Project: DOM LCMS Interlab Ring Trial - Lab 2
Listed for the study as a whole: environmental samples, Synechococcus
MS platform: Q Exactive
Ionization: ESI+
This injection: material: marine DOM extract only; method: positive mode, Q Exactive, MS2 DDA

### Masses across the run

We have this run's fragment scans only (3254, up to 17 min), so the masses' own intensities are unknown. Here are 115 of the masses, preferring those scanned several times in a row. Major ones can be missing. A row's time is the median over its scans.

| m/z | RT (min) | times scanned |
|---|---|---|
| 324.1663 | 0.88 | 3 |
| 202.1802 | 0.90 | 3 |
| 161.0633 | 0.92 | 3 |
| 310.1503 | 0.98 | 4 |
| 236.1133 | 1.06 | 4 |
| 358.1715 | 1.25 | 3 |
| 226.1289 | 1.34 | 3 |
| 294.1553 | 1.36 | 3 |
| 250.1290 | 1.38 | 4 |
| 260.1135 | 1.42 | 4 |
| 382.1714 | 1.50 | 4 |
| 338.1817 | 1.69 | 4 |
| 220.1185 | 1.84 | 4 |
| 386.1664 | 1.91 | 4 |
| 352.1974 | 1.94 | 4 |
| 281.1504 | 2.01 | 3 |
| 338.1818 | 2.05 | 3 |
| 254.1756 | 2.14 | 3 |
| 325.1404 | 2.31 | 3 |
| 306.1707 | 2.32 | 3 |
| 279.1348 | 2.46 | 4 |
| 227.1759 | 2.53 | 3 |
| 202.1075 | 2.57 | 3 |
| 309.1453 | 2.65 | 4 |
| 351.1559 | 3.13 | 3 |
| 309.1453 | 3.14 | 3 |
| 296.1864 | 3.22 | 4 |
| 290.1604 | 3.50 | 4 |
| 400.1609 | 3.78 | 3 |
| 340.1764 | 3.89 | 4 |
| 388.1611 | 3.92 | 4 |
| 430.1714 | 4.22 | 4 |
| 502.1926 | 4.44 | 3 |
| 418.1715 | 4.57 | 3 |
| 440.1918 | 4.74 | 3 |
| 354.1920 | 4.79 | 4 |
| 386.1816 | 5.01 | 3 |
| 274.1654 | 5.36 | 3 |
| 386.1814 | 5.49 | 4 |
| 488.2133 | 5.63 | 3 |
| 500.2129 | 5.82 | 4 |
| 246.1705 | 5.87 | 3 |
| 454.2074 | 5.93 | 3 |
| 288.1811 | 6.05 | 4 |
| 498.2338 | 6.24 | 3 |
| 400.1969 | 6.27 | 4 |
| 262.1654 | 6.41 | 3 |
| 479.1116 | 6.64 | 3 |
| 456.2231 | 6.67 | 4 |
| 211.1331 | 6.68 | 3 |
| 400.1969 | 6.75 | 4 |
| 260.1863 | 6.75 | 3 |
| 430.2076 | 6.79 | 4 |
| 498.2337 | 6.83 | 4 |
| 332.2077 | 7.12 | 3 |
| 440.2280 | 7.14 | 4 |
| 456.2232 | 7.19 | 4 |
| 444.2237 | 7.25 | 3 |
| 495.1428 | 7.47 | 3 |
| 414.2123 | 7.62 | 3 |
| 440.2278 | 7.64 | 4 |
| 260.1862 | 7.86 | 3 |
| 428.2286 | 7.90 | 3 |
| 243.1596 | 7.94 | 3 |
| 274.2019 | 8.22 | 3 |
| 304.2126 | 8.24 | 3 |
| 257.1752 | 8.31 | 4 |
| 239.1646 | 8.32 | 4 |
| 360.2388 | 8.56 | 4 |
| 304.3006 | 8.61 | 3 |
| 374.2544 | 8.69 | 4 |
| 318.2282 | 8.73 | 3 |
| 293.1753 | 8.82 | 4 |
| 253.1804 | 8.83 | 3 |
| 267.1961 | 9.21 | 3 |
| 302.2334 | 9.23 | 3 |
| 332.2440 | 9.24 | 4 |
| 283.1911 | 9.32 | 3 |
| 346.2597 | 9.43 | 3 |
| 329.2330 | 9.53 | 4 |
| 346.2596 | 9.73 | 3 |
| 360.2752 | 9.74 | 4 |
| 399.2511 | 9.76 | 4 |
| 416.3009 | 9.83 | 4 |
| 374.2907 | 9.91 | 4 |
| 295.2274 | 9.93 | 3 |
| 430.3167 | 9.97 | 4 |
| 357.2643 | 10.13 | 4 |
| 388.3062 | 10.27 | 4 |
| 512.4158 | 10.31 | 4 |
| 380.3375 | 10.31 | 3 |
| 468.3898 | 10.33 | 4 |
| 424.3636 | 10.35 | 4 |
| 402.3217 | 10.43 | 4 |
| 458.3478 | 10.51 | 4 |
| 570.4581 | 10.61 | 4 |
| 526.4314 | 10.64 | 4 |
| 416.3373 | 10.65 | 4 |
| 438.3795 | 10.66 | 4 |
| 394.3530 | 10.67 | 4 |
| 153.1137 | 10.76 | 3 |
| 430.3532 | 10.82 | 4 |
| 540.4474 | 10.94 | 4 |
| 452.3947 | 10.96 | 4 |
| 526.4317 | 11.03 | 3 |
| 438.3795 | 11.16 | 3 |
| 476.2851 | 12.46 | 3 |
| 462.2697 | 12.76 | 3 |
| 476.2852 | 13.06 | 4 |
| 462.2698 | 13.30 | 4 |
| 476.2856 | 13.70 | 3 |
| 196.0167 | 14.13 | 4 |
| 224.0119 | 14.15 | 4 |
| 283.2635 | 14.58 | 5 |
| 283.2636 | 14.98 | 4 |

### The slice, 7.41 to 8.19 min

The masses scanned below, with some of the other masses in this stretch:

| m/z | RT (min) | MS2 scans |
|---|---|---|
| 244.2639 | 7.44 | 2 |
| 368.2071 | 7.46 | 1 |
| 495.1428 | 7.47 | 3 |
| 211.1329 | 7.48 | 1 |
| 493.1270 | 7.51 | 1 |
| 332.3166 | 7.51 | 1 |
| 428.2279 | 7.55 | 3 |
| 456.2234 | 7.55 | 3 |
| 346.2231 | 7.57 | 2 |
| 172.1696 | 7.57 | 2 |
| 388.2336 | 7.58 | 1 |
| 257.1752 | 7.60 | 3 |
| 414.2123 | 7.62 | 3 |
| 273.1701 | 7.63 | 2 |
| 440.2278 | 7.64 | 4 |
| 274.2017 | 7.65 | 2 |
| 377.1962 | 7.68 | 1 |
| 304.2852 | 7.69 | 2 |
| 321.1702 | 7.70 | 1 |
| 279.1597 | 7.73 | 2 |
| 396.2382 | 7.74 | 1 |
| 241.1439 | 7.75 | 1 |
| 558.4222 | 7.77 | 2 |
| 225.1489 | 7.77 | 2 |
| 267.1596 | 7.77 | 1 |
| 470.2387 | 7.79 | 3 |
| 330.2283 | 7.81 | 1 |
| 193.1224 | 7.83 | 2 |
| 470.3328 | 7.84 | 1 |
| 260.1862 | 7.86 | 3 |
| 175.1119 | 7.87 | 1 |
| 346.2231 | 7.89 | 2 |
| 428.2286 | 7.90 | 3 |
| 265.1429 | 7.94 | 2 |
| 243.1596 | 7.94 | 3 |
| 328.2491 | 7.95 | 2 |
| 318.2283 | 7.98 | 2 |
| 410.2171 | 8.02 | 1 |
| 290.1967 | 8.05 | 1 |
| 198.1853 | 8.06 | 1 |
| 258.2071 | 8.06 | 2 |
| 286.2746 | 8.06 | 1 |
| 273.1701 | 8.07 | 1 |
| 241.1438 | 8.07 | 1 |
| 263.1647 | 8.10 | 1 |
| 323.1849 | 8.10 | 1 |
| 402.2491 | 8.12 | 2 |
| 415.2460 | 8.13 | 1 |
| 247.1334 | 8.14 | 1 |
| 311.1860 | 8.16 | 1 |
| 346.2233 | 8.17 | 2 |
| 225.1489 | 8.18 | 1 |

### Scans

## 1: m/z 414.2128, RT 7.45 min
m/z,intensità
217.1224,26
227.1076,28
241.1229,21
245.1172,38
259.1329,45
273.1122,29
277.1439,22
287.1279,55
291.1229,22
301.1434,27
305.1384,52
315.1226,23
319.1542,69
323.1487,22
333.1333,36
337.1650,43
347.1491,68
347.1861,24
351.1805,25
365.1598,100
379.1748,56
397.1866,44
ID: Likely formula C20H28O8 ([M+NH4]+, ion C20H32NO8+).
Fragment ions:
217.1224 C14H17O2+
227.1076 C15H15O2+
277.1439 C16H21O4+
287.1279 C17H19O4+
301.1434 C18H21O4+
305.1384 C17H21O5+
315.1226 C18H19O5+
319.1542 C18H23O5+
323.1487 C17H23O6+ (loss of C3H9NO2)
333.1333 C18H21O6+
337.1650 C18H25O6+ (loss of C2H7NO2)
347.1491 C19H23O6+
351.1805 C19H27O6+ (loss of CH5NO2)
365.1598 C19H25O7+
379.1748 C20H27O7+ (loss of H2O + NH3)
397.1866 C20H29O8+ (loss of NH3)

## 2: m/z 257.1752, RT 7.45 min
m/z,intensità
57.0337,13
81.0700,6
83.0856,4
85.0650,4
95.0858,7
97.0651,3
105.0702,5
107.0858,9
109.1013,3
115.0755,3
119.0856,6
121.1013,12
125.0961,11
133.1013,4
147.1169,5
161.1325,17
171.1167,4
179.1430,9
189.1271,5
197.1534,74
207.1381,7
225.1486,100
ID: Likely formula C14H24O4 ([M+H]+, ion C14H25O4+).
Fragment ions:
57.0337 C3H5O+
81.0700 C6H9+
95.0858 C7H11+
105.0702 C8H9+
107.0858 C8H11+
119.0856 C9H11+
121.1013 C9H13+
125.0961 C8H13O+
133.1013 C10H13+
147.1169 C11H15+
161.1325 C12H17+
179.1430 C12H19O+ (loss of C2H6O3)
189.1271 C13H17O+
197.1534 C12H21O2+ (loss of C2H4O2)
207.1381 C13H19O2+
225.1486 C13H21O3+ (loss of CH4O)

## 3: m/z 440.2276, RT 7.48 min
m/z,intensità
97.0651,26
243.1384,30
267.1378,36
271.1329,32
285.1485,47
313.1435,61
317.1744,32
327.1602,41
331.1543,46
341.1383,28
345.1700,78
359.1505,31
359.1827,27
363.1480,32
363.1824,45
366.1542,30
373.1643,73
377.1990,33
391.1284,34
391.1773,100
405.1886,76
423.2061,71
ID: Ion formula C22H34NO8+; adduct and structure open.
Fragment ions:
97.0651 C6H9O+
243.1384 C16H19O2+
313.1435 C19H21O4+
317.1744 C19H25O4+
327.1602 C20H23O4+
331.1543 C19H23O5+
341.1383 C20H21O5+
345.1700 C20H25O5+
359.1505 C20H23O6+
363.1824 C20H27O6+ (loss of C2H7NO2)
366.1542 C18H24NO7+ (loss of C4H10O)
373.1643 C21H25O6+
391.1773 C21H27O7+

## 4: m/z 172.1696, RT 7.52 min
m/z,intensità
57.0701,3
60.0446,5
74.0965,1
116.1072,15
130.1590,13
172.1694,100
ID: [M+H]+ of C10H21NO, probably N,N-Dibutylacetamide, CCCCN(CCCC)C(C)=O.
Fragment ions:
57.0701 C4H9+ (*CCCC)
60.0446 C2H6NO+
74.0965 C4H12N+ (loss of C6H10O)
116.1072 C6H14NO+ (*N(CCCC)C(C)=O)
130.1590 C8H20N+ (loss of C2H2O)
172.1694 C10H22NO+ (precursor)
Possible structures for C10H21NO [M+H]+ (probability):
N,N-Dibutylacetamide, CCCCN(CCCC)C(C)=O 71%
not listed 29%

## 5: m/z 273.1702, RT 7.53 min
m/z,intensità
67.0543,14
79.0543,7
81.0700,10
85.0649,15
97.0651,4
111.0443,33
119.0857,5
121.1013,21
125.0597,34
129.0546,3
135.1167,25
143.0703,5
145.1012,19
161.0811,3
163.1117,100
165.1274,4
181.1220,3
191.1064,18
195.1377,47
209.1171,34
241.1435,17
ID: Likely formula C14H24O5 ([M+H]+, ion C14H25O5+).
Fragment ions:
67.0543 C5H7+
79.0543 C6H7+
81.0700 C6H9+
85.0649 C5H9O+
111.0443 C6H7O2+
119.0857 C9H11+
121.1013 C9H13+
125.0597 C7H9O2+
135.1167 C10H15+
143.0703 C7H11O3+
145.1012 C11H13+
163.1117 C11H15O+
191.1064 C12H15O2+
195.1377 C12H19O2+ (loss of C2H6O3)
209.1171 C12H17O3+
241.1435 C13H21O4+ (loss of CH4O)

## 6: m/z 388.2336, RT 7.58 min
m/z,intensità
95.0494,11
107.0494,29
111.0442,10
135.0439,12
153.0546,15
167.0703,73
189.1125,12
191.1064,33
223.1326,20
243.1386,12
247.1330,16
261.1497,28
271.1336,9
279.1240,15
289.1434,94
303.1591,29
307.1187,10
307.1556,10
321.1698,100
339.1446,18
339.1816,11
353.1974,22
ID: Likely formula C19H30O7 ([M+NH4]+, ion C19H34NO7+).
Fragment ions:
95.0494 C6H7O+
107.0494 C7H7O+
111.0442 C6H7O2+
135.0439 C8H7O2+
153.0546 C8H9O3+
167.0703 C9H11O3+
189.1125 C9H17O4+
191.1064 C12H15O2+
223.1326 C13H19O3+
243.1386 C16H19O2+
261.1497 C16H21O3+
271.1336 C17H19O3+
289.1434 C17H21O4+
303.1591 C18H23O4+
307.1556 C17H23O5+
321.1698 C18H25O5+
339.1816 C18H27O6+
353.1974 C19H29O6+ (loss of H2O + NH3)

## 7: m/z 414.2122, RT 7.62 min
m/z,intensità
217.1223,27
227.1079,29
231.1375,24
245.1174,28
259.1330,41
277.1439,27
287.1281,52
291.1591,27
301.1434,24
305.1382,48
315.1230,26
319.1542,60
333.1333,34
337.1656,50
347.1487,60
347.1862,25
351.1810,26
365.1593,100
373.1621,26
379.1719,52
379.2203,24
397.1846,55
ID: Likely formula C20H28O8 ([M+NH4]+, ion C20H32NO8+).
Fragment ions:
217.1223 C14H17O2+
227.1079 C15H15O2+
231.1375 C15H19O2+
277.1439 C16H21O4+
287.1281 C17H19O4+
291.1591 C17H23O4+
301.1434 C18H21O4+
305.1382 C17H21O5+
315.1230 C18H19O5+
319.1542 C18H23O5+
333.1333 C18H21O6+
337.1656 C18H25O6+ (loss of C2H7NO2)
347.1487 C19H23O6+
351.1810 C19H27O6+ (loss of CH5NO2)
365.1593 C19H25O7+
397.1846 C20H29O8+ (loss of NH3)

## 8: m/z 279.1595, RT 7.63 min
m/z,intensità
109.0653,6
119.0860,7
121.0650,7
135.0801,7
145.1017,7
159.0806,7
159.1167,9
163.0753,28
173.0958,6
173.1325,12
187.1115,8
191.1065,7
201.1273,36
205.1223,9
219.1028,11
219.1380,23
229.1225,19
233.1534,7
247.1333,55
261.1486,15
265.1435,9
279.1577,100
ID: Ion formula C16H23O4+; adduct and structure open.
Fragment ions:
109.0653 C7H9O+
119.0860 C9H11+
121.0650 C8H9O+
135.0801 C9H11O+
145.1017 C11H13+
159.0806 C11H11O+
159.1167 C12H15+
163.0753 C10H11O2+
173.0958 C12H13O+
173.1325 C13H17+
187.1115 C13H15O+ (loss of C3H8O3)
191.1065 C12H15O2+ (loss of C4H8O2)
201.1273 C14H17O+ (loss of C2H6O3)
205.1223 C13H17O2+ (loss of C3H6O2)
219.1028 C13H15O3+ (loss of C3H8O)
219.1380 C14H19O2+ (loss of C2H4O2)
229.1225 C15H17O2+
233.1534 C15H21O2+ (loss of CH2O2)
247.1333 C15H19O3+ (loss of CH4O)
261.1486 C16H21O3+ (loss of H2O)
265.1435 C15H21O4+ (loss of CH2)
279.1577 C16H23O4+ (precursor)

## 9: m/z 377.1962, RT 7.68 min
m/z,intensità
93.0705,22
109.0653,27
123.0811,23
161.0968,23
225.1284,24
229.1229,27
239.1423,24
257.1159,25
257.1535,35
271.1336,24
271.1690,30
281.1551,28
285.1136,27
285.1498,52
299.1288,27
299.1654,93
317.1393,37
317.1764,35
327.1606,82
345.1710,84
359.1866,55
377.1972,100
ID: Ion formula C21H29O6+; adduct and structure open.
Fragment ions:
93.0705 C7H9+
109.0653 C7H9O+
161.0968 C11H13O+
225.1284 C16H17O+
229.1229 C15H17O2+
239.1423 C17H19O+
257.1535 C17H21O2+
271.1336 C17H19O3+
271.1690 C18H23O2+
281.1551 C19H21O2+
285.1498 C18H21O3+ (loss of C3H8O3)
299.1288 C18H19O4+
299.1654 C19H23O3+ (loss of C2H6O3)
317.1393 C18H21O5+ (loss of C3H8O)
317.1764 C19H25O4+ (loss of C2H4O2)
327.1606 C20H23O4+
345.1710 C20H25O5+ (loss of CH4O)
359.1866 C21H27O5+ (loss of H2O)
377.1972 C21H29O6+ (precursor)

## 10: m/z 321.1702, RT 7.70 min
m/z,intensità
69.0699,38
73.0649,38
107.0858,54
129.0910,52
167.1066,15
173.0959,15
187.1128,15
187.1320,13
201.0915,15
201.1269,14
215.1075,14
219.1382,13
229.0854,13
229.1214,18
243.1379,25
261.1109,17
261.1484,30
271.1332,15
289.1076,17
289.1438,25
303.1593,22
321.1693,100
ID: Ion formula probably C18H25O5+. Possibly formed in the source.
Fragment ions:
69.0699 C5H9+
73.0649 C4H9O+
107.0858 C8H11+
129.0910 C7H13O2+
167.1066 C10H15O2+
173.0959 C12H13O+
187.1128 C13H15O+
201.0915 C13H13O2+
201.1269 C14H17O+
215.1075 C14H15O2+
219.1382 C14H19O2+
229.1214 C15H17O2+ (loss of C3H8O3)
243.1379 C16H19O2+ (loss of C2H6O3)
261.1484 C16H21O3+ (loss of C2H4O2)
271.1332 C17H19O3+
289.1438 C17H21O4+ (loss of CH4O)
303.1593 C18H23O4+ (loss of H2O)
321.1693 C18H25O5+ (precursor)

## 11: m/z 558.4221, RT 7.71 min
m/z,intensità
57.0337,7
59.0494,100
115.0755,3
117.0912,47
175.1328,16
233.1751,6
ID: C27H56O10, seen as [M+NH4]+; assigned to PPG (9), CC(O)COC(C)COC(C)COC(C)COC(C)COC(C)COC(C)COC(C)COC(C)CO.
Fragment ions:
57.0337 C3H5O+
59.0494 C3H7O+
117.0912 C6H13O2+
175.1328 C9H19O3+
233.1751 C12H25O4+
Possible structures for C27H56O10 [M+NH4]+ (probability):
PPG (9), CC(O)COC(C)COC(C)COC(C)COC(C)COC(C)COC(C)COC(C)COC(C)CO 97%
not listed 3%

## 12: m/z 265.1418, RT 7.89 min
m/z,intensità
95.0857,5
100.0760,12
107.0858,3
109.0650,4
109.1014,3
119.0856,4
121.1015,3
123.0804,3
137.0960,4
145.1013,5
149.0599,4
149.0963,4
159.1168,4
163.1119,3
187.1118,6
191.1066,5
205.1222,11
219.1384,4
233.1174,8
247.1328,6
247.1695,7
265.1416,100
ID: By mass alone: 163.1119 C11H15O+, 159.1168 C12H15+, 149.0963 C10H13O+, 145.1013 C11H13+, 121.1015 C9H13+, 119.0856 C9H11+, 109.1014 C8H13+, 109.0650 C7H9O+, 107.0858 C8H11+, 100.0760 C5H10NO+, 95.0857 C7H11+.

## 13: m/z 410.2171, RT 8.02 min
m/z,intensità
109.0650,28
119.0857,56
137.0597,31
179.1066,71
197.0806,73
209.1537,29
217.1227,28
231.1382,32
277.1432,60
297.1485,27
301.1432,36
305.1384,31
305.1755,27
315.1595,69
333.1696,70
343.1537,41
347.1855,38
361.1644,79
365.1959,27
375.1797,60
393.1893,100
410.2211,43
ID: Likely formula C21H28O7 ([M+NH4]+, ion C21H32NO7+).
Fragment ions:
109.0650 C7H9O+
119.0857 C9H11+
137.0597 C8H9O2+
179.1066 C11H15O2+
197.0806 C10H13O4+
209.1537 C13H21O2+
217.1227 C14H17O2+
231.1382 C15H19O2+
277.1432 C16H21O4+
297.1485 C19H21O3+
301.1432 C18H21O4+
305.1384 C17H21O5+
305.1755 C18H25O4+
315.1595 C19H23O4+
333.1696 C19H25O5+ (loss of C2H7NO2)
343.1537 C20H23O5+
347.1855 C20H27O5+ (loss of CH5NO2)
361.1644 C20H25O6+
365.1959 C20H29O6+ (loss of CH3NO)
375.1797 C21H27O6+ (loss of H2O + NH3)
393.1893 C21H29O7+ (loss of NH3)
410.2211 C21H32NO7+ (precursor)

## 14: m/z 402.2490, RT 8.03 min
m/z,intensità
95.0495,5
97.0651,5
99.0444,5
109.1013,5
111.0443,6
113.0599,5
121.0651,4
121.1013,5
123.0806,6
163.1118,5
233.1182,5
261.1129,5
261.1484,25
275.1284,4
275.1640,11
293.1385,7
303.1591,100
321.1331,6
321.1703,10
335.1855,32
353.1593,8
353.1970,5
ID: Likely formula C20H32O7 ([M+NH4]+, ion C20H36NO7+).
Fragment ions:
95.0495 C6H7O+
97.0651 C6H9O+
99.0444 C5H7O2+
109.1013 C8H13+
111.0443 C6H7O2+
113.0599 C6H9O2+
121.0651 C8H9O+
121.1013 C9H13+
163.1118 C11H15O+
275.1640 C17H23O3+
303.1591 C18H23O4+
321.1703 C18H25O5+
335.1855 C19H27O5+
353.1970 C19H29O6+

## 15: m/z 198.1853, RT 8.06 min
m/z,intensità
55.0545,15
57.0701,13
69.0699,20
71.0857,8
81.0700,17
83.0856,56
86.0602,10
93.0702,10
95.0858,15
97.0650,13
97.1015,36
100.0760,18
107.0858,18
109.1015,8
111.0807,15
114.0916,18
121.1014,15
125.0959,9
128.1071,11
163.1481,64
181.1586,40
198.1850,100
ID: Ion formula C12H24NO+; adduct and structure open.
Fragment ions:
55.0545 C4H7+
57.0701 C4H9+
69.0699 C5H9+
71.0857 C5H11+
81.0700 C6H9+
83.0856 C6H11+
86.0602 C4H8NO+
93.0702 C7H9+
95.0858 C7H11+
97.0650 C6H9O+
97.1015 C7H13+
100.0760 C5H10NO+ (loss of C7H14)
107.0858 C8H11+
109.1015 C8H13+ (loss of C4H11NO)
111.0807 C7H11O+ (loss of C5H13N)
114.0916 C6H12NO+ (loss of C6H12)
121.1014 C9H13+
125.0959 C8H13O+ (loss of C4H11N)
128.1071 C7H14NO+ (loss of C5H10)
163.1481 C12H19+ (loss of H2O + NH3)
181.1586 C12H21O+ (loss of NH3)
198.1850 C12H24NO+ (precursor)

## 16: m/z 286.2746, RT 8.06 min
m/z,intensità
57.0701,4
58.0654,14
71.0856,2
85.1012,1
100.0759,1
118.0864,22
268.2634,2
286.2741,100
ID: Ion formula C17H36NO2+; adduct and structure open.
Fragment ions:
57.0701 C4H9+
58.0654 C3H8N+
71.0856 C5H11+
85.1012 C6H13+
118.0864 C5H12NO2+
268.2634 C17H34NO+ (loss of H2O)
286.2741 C17H36NO2+ (precursor)
Possible structures for C17H36NO2 [M]+ (probability):
2-carboxyethyl-dodecyl-dimethylazanium, CCCCCCCCCCCC[N+](C)(C)CCC(=O)O 43%
not listed 57%

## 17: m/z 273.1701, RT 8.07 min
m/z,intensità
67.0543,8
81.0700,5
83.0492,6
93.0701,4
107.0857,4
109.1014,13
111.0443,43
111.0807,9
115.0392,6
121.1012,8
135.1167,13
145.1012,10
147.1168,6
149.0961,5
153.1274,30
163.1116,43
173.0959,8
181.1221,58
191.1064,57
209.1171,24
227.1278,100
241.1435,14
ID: Likely formula C14H24O5 ([M+H]+, ion C14H25O5+).
Fragment ions:
67.0543 C5H7+
81.0700 C6H9+
83.0492 C5H7O+
93.0701 C7H9+
107.0857 C8H11+
109.1014 C8H13+
111.0443 C6H7O2+
111.0807 C7H11O+
115.0392 C5H7O3+
121.1012 C9H13+
135.1167 C10H15+
145.1012 C11H13+
147.1168 C11H15+
149.0961 C10H13O+
153.1274 C10H17O+
163.1116 C11H15O+
173.0959 C12H13O+
181.1221 C11H17O2+ (loss of C3H8O3)
191.1064 C12H15O2+
209.1171 C12H17O3+
227.1278 C12H19O4+ (loss of C2H6O)
241.1435 C13H21O4+ (loss of CH4O)

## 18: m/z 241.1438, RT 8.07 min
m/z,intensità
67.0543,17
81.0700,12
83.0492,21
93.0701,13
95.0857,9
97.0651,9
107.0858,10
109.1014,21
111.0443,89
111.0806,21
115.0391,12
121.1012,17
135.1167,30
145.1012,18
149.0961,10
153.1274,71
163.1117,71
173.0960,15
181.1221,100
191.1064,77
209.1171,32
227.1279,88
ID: Ion formula C13H21O4+; adduct and structure open.
Fragment ions:
67.0543 C5H7+
81.0700 C6H9+
83.0492 C5H7O+
93.0701 C7H9+
95.0857 C7H11+
97.0651 C6H9O+
107.0858 C8H11+
109.1014 C8H13+
111.0443 C6H7O2+
111.0806 C7H11O+
115.0391 C5H7O3+
121.1012 C9H13+
135.1167 C10H15+
145.1012 C11H13+
149.0961 C10H13O+ (loss of C3H8O3)
153.1274 C10H17O+ (loss of C3H4O3)
163.1117 C11H15O+ (loss of C2H6O3)
173.0960 C12H13O+
181.1221 C11H17O2+ (loss of C2H4O2)
191.1064 C12H15O2+
209.1171 C12H17O3+ (loss of CH4O)
227.1279 C12H19O4+ (loss of CH2)

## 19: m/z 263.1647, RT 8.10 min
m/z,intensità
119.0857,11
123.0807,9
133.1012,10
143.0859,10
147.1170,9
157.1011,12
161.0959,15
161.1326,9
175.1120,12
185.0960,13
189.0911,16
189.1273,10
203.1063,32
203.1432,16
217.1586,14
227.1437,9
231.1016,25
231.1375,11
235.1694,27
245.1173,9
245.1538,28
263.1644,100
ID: Ion formula C16H23O3+; adduct and structure open. Possibly formed in the source.
Fragment ions:
119.0857 C9H11+
133.1012 C10H13+
143.0859 C11H11+
147.1170 C11H15+
157.1011 C12H13+
161.0959 C11H13O+
161.1326 C12H17+
175.1120 C12H15O+ (loss of C4H8O2)
185.0960 C13H13O+
189.0911 C12H13O2+ (loss of C4H10O)
189.1273 C13H17O+ (loss of C3H6O2)
203.1063 C13H15O2+ (loss of C3H8O)
203.1432 C14H19O+ (loss of C2H4O2)
217.1586 C15H21O+ (loss of CH2O2)
227.1437 C16H19O+ (loss of 2 H2O)
231.1375 C15H19O2+ (loss of CH4O)
235.1694 C15H23O2+ (loss of CO)
245.1538 C16H21O2+ (loss of H2O)
263.1644 C16H23O3+ (precursor)

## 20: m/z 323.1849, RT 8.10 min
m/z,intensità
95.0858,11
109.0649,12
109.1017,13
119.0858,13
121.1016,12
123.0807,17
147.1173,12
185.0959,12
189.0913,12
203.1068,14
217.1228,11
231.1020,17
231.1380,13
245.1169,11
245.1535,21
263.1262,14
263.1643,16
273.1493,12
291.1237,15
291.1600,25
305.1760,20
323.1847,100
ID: Ion formula probably C16H28NaO5+. Another ion of the same compound would help confirm this.
Fragment ions:
95.0858 C7H11+
109.0649 C7H9O+
109.1017 C8H13+
119.0858 C9H11+
121.1016 C9H13+
147.1173 C11H15+
185.0959 C13H13O+
203.1068 C13H15O2+
217.1228 C14H17O2+
231.1380 C15H19O2+
245.1535 C16H21O2+
263.1262 C13H20NaO4+ (loss of C3H8O)
263.1643 C16H23O3+
323.1847 C16H28NaO5+ (precursor)

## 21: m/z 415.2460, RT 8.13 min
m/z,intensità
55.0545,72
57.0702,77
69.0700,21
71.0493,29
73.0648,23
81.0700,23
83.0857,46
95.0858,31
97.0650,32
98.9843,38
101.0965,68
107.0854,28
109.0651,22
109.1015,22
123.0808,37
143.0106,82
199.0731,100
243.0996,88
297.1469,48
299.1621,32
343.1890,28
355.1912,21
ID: Likely formula C18H39O8P ([M+H]+, ion C18H40O8P+). Class: Organic phosphoric acids and derivatives.
Fragment ions:
55.0545 C4H7+
57.0702 C4H9+
69.0700 C5H9+
71.0493 C4H7O+
73.0648 C4H9O+
81.0700 C6H9+
83.0857 C6H11+
95.0858 C7H11+
97.0650 C6H9O+
98.9843 H4O4P+
101.0965 C6H13O+
107.0854 C8H11+
109.0651 C7H9O+
109.1015 C8H13+
143.0106 C2H8O5P+
199.0731 C6H16O5P+
243.0996 C8H20O6P+
297.1469 C12H26O6P+
299.1621 C12H28O6P+
343.1890 C14H32O7P+ (loss of C4H8O)
Possible structures for C18H39O8P [M+H]+ (probability):
bis(2-butoxyethyl) 2-(3-hydroxybutoxy)ethyl phosphate, CCCCOCCOP(=O)(OCCOCCCC)OCCOCCC(C)O 7%
bis(2-butoxyethyl) 2-(4-hydroxybutoxy)ethyl phosphate, CCCCOCCOP(=O)(OCCOCCCC)OCCOCCCCO 4%
not listed 89%

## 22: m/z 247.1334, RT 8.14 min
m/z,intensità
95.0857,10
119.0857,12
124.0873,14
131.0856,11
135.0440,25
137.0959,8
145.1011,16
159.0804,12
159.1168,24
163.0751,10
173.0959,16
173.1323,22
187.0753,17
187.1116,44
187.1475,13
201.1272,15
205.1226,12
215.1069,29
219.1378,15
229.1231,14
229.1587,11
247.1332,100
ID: Ion formula C15H19O3+; adduct and structure open.
Fragment ions:
95.0857 C7H11+
119.0857 C9H11+
131.0856 C10H11+
135.0440 C8H7O2+
137.0959 C9H13O+
145.1011 C11H13+
159.0804 C11H11O+ (loss of C4H8O2)
159.1168 C12H15+ (loss of C3H4O3)
163.0751 C10H11O2+ (loss of C5H8O)
173.0959 C12H13O+ (loss of C3H6O2)
173.1323 C13H17+ (loss of C2H2O3)
187.0753 C12H11O2+ (loss of C3H8O)
187.1116 C13H15O+ (loss of C2H4O2)
201.1272 C14H17O+ (loss of CH2O2)
205.1226 C13H17O2+ (loss of C2H2O)
215.1069 C14H15O2+ (loss of CH4O)
219.1378 C14H19O2+ (loss of CO)
229.1231 C15H17O2+ (loss of H2O)
247.1332 C15H19O3+ (precursor)

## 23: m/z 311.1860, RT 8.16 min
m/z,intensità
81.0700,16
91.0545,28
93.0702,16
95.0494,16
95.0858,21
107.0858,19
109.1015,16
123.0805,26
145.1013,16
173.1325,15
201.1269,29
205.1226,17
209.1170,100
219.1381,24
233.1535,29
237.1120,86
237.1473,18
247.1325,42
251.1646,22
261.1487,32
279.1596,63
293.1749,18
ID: Ion formula C17H27O5+; adduct and structure open.
Fragment ions:
81.0700 C6H9+
91.0545 C7H7+
93.0702 C7H9+
95.0494 C6H7O+
95.0858 C7H11+
107.0858 C8H11+
109.1015 C8H13+
145.1013 C11H13+
173.1325 C13H17+
201.1269 C14H17O+
205.1226 C13H17O2+
209.1170 C12H17O3+
219.1381 C14H19O2+ (loss of C3H8O3)
233.1535 C15H21O2+ (loss of C2H6O3)
237.1120 C13H17O4+ (loss of C4H10O)
247.1325 C15H19O3+
251.1646 C15H23O3+ (loss of C2H4O2)
261.1487 C16H21O3+
279.1596 C16H23O4+ (loss of CH4O)
293.1749 C17H25O4+ (loss of H2O)

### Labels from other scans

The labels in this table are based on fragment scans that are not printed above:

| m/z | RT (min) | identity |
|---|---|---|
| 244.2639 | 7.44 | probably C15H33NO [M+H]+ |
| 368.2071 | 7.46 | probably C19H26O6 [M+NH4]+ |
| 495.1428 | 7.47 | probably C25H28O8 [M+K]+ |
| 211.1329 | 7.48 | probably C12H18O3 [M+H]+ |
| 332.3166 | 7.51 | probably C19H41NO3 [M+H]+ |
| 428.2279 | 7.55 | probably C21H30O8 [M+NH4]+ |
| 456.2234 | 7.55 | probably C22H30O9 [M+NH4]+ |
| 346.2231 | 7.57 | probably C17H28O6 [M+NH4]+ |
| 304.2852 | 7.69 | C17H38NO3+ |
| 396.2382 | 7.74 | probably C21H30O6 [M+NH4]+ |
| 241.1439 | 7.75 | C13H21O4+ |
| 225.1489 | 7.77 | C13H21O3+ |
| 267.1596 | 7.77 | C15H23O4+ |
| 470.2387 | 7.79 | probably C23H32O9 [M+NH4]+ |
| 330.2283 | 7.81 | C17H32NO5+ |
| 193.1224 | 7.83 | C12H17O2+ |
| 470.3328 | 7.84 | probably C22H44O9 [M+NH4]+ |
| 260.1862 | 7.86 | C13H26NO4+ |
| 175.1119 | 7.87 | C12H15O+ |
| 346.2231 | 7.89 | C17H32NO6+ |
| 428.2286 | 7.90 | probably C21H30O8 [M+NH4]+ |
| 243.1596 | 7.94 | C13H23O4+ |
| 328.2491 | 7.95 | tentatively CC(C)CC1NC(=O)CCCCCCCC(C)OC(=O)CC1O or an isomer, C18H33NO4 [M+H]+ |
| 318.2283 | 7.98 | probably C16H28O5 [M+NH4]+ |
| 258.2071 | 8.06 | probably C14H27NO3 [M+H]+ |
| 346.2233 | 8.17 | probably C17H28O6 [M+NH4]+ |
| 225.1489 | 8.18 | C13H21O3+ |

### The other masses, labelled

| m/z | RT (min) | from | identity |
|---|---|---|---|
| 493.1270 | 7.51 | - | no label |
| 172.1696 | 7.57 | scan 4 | likely N,N-Dibutylacetamide, C10H21NO [M+H]+, usually a lab contaminant |
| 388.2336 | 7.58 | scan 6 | probably C19H30O7 [M+NH4]+ |
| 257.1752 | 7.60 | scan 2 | probably C14H24O4 [M+H]+ |
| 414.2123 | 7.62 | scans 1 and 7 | probably C20H28O8 [M+NH4]+ |
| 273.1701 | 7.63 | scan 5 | probably C14H24O5 [M+H]+ |
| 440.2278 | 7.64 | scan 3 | C22H34NO8+ |
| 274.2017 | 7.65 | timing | probably [M+NH4]+ of the molecule that gives 257.1752 (C14H24O4) |
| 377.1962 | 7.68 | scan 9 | C21H29O6+ |
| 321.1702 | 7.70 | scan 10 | tentatively C18H25O5+ |
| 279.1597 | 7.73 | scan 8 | C16H23O4+ |
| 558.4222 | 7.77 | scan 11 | PPG (9), C27H56O10 [M+NH4]+, usually a lab contaminant |
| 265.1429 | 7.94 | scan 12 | no label |
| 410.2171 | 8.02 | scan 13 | probably C21H28O7 [M+NH4]+ |
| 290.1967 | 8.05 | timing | probably [M+NH4]+ of the molecule that gives 273.1701 (C14H24O5) |
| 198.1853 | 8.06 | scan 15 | C12H24NO+ |
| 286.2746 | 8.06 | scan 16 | C17H36NO2+ |
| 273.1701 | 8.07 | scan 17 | probably C14H24O5 [M+H]+ |
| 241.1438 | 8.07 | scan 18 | C13H21O4+ |
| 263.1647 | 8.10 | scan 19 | C16H23O3+ |
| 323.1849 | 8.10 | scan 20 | tentatively C16H28NaO5+ |
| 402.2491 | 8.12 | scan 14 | probably C20H32O7 [M+NH4]+ |
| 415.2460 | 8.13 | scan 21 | probably C18H39O8P [M+H]+ |
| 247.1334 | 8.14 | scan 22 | C15H19O3+ |
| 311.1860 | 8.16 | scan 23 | C17H27O5+ |

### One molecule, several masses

- At 7.60 min, 2 masses probably come from one molecule, C14H24O4: 257.1752 [M+H]+ and 274.2017 [M+NH4]+.
- At 8.07 min, 2 masses probably come from one molecule, C14H24O5: 273.1701 [M+H]+ and 290.1967 [M+NH4]+.